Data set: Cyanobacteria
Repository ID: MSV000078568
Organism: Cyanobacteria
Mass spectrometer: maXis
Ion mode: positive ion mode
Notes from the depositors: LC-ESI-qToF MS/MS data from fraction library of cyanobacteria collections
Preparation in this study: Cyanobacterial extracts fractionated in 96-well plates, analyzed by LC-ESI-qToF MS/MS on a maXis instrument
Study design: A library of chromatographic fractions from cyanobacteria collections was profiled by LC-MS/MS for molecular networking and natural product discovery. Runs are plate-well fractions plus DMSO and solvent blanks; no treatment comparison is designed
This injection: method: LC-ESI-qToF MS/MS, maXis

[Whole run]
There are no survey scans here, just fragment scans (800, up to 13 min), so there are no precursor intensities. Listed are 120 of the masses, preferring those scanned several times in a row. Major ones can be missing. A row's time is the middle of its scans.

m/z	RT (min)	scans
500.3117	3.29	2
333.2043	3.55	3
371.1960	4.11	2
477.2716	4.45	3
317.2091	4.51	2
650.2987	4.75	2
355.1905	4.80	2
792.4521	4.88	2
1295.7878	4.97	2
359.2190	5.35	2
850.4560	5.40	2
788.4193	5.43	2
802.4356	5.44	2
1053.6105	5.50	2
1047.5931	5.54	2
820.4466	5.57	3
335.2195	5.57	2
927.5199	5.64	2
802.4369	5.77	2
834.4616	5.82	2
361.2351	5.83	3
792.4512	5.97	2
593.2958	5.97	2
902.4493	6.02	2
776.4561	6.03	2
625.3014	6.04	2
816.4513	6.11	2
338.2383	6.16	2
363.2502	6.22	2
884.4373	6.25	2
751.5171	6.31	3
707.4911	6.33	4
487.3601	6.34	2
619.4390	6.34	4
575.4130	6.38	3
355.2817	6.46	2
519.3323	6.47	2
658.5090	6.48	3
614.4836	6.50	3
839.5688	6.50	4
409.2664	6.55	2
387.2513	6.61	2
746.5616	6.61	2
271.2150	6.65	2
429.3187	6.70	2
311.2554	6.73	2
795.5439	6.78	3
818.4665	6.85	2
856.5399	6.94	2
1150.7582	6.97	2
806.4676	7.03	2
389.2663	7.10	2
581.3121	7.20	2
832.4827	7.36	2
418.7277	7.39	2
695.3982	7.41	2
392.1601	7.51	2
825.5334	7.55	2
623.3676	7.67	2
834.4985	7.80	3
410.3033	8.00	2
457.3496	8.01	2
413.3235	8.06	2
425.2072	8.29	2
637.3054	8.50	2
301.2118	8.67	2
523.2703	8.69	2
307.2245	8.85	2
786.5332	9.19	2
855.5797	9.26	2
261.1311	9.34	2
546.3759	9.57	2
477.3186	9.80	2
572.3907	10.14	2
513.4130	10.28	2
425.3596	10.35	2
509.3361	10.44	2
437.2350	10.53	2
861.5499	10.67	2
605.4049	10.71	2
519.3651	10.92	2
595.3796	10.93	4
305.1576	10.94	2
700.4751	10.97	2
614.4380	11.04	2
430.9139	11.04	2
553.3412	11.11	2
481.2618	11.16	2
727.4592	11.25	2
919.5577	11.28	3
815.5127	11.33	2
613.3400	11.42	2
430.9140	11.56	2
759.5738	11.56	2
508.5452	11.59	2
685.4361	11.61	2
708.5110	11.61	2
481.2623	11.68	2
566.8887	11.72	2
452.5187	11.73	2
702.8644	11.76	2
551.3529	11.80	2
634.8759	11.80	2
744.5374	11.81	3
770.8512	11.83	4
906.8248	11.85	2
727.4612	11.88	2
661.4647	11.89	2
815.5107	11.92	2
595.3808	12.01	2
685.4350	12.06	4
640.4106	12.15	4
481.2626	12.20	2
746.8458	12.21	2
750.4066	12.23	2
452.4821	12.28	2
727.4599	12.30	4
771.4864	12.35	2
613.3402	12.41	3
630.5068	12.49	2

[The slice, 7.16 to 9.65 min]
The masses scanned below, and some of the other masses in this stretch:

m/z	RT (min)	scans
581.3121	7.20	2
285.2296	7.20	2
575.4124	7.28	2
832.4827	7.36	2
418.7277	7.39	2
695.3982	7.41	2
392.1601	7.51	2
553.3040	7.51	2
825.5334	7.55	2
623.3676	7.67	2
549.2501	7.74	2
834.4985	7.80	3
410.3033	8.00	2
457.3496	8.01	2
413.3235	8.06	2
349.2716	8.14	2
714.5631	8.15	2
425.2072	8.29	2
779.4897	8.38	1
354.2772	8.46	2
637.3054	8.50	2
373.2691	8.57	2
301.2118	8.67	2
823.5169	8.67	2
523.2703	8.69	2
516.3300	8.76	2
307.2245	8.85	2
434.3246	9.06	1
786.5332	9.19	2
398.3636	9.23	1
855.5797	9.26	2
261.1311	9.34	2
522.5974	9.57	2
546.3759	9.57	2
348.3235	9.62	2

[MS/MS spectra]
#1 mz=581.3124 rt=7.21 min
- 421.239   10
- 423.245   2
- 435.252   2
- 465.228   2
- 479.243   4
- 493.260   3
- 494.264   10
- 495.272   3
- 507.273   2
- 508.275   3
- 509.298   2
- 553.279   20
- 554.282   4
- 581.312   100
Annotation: Likely formula C35H40N4O4 ([M+H]+, ion C35H41N4O4+). Estimated probability 0.78.
Fragment ions:
581.312 = C35H41N4O4+ (precursor)
553.279 = C33H37N4O4+
507.273 = C32H35N4O2+
495.272 = C31H35N4O2+
493.260 = C31H33N4O2+
479.243 = C30H31N4O2+

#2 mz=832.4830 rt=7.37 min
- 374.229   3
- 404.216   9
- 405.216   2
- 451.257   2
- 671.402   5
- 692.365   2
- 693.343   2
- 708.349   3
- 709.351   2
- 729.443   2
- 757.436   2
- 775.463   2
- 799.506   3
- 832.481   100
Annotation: Likely formula C44H67N5O9 ([M+Na]+, ion C44H67N5NaO9+). Estimated probability 0.74.
Ranked candidates for C44H67N5O9 [M+Na]+:
Pitipeptolide B, C=CCCCC1OC(=O)CNC(=O)C(C(C)CC)NC(=O)C2CCCN2C(=O)C(C(C)CC)OC(=O)C(Cc2ccccc2)N(C)C(=O)C(C(C)C)NC(=O)C1(C)C: 0.38
CCCCCC1OC(=O)CNC(=O)C(C(C)CC)NC(=O)C2CC=CN2C(=O)C(C(C)CC)OC(=O)C(Cc2ccccc2)N(C)C(=O)C(C(C)C)NC(=O)C1(C)C (in silico): 0.03
something else: 0.59

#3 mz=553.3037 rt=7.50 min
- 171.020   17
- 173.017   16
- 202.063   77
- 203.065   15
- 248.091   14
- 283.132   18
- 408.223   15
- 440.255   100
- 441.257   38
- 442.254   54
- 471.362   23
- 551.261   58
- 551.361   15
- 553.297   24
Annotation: Best ion formula, uncertain: C29H46ClN2O6+. Estimated probability 0.57.
Fragment ions:
440.255 = C24H39ClNO4+
248.091 = C13H14NO4+
173.017 = C11H6Cl+
Ranked candidates for C29H45ClN2O6 [M+H]+:
Malyngamide A, CCCCCCCC(CC=CCCC(=O)N(C)CC(=CCl)CC(=CC(=O)N1CC(OC)=CC1=O)OC)OC: 0.38
something else: 0.62

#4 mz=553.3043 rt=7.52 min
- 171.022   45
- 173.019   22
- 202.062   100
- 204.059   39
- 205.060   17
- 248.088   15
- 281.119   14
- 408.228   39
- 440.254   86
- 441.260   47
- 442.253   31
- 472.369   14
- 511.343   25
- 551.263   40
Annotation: Best ion formula, uncertain: C29H46ClN2O6+. Estimated probability 0.63.
Fragment ions:
442.253 = C27H37ClNO2+
440.254 = C24H39ClNO4+
408.228 = C23H35ClNO3+
281.119 = C18H17O3+
205.060 = C10H9N2O3+
204.059 = C12H11ClN+
202.062 = C9H13ClNO2+
173.019 = C5H5N2O5+
Ranked candidates for C29H45ClN2O6 [M+H]+:
Malyngamide A, CCCCCCCC(CC=CCCC(=O)N(C)CC(=CCl)CC(=CC(=O)N1CC(OC)=CC1=O)OC)OC: 0.45
something else: 0.55

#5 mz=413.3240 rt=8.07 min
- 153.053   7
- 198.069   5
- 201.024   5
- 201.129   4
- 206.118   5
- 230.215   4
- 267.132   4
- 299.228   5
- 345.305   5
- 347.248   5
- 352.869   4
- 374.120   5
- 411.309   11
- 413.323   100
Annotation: Ion formula C22H46NaO5+; adduct and structure open. Another ion of the same compound would help confirm this.

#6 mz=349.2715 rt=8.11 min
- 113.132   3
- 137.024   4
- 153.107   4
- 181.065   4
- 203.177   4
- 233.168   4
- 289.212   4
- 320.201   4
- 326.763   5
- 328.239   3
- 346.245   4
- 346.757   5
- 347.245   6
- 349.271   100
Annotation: Best ion formula, uncertain: C22H37O3+. A better scan would help confirm this.

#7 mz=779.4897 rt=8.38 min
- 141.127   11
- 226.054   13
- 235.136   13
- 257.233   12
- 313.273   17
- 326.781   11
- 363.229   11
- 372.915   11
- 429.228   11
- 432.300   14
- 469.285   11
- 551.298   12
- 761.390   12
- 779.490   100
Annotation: Best ion formula, uncertain: C38H76KO13+. Another ion of the same compound would help confirm this.

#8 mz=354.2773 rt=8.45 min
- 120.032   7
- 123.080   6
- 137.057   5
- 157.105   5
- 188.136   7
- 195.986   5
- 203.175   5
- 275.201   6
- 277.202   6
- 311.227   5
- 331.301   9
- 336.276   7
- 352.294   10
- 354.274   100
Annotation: Best ion formula, uncertain: C22H37NNaO+. Another ion of the same compound would help confirm this.

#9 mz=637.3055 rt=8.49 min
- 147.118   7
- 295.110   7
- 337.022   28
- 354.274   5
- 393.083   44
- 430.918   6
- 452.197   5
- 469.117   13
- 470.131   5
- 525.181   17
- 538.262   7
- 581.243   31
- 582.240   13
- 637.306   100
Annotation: Best ion formula, uncertain: C33H51O8P2+. A better scan would help confirm this. Estimated probability 0.72.
Fragment ions:
637.306 = C33H51O8P2+ (precursor)
581.243 = C29H43O8P2+
525.181 = C25H35O8P2+
469.117 = C21H27O8P2+
393.083 = C15H23O8P2+
147.118 = C11H15+
Ranked candidates for C33H50O8P2 [M+H]+:
CC(C)(C)c1ccc(OP2(=O)OCC3(CO2)COP(=O)(Oc2ccc(C(C)(C)C)cc2C(C)(C)C)OC3)c(C(C)(C)C)c1: 0.30
something else: 0.70

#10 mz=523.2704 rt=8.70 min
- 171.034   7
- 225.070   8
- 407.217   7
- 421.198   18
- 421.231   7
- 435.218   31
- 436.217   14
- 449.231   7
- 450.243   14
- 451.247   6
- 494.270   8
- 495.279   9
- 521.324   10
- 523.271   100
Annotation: Likely formula C32H34N4O3 ([M+H]+, ion C32H35N4O3+). A better scan would help confirm this. Estimated probability 0.75.
Fragment ions:
523.271 = C32H35N4O3+ (precursor)
495.279 = C31H35N4O2+
450.243 = C31H32NO2+
449.231 = C29H29N4O+
435.218 = C28H27N4O+
421.231 = C29H29N2O+
421.198 = C27H25N4O+

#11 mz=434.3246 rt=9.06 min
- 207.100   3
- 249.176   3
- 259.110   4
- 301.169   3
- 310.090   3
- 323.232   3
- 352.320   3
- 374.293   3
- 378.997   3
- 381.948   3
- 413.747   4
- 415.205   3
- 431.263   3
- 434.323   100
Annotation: Best ion formula, uncertain: C24H45NNaO4+. Another ion of the same compound would help confirm this.

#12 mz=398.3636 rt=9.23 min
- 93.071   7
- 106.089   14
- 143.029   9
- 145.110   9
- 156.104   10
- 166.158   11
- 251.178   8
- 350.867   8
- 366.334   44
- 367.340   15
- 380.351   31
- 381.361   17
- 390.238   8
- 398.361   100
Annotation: Best ion formula, uncertain: C24H48NO3+. Estimated probability 0.57.
Fragment ions:
398.361 = C24H48NO3+ (precursor)
380.351 = C24H46NO2+
366.334 = C23H44NO2+
166.158 = C11H20N+
93.071 = C7H9+

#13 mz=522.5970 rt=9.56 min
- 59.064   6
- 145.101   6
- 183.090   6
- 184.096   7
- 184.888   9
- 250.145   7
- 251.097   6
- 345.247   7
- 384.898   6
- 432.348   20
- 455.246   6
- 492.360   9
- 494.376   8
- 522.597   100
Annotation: Best ion formula, uncertain: C36H76N+. A better scan would help confirm this.

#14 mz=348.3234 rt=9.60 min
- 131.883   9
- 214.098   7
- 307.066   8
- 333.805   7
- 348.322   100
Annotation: Ion formula C21H43NNaO+; adduct and structure open. Another ion of the same compound would help confirm this.

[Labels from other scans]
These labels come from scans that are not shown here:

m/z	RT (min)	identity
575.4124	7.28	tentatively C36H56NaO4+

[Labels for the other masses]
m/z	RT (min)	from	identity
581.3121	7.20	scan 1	probably C35H40N4O4 [M+H]+
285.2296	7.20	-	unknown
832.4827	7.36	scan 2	probably C44H67N5O9 [M+Na]+
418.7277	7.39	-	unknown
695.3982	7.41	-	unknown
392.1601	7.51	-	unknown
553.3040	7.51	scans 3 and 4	tentatively C29H46ClN2O6+
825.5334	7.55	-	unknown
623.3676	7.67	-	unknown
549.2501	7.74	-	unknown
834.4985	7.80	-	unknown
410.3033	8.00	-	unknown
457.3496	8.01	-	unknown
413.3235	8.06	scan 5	probably C22H46NaO5+
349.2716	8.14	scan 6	tentatively C22H37O3+
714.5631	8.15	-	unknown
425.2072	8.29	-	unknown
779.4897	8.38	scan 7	tentatively C38H76KO13+
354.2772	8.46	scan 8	tentatively C22H37NNaO+
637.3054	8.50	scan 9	tentatively C33H51O8P2+
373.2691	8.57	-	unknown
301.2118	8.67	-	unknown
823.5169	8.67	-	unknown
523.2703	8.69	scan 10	probably C32H34N4O3 [M+H]+
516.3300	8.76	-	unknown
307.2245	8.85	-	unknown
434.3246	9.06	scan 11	tentatively C24H45NNaO4+
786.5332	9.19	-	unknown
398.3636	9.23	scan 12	tentatively C24H48NO3+
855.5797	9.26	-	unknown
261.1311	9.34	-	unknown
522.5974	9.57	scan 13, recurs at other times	tentatively C36H76N+ (perhaps background, or a peak's tail)
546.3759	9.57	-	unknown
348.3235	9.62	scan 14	probably C21H43NNaO+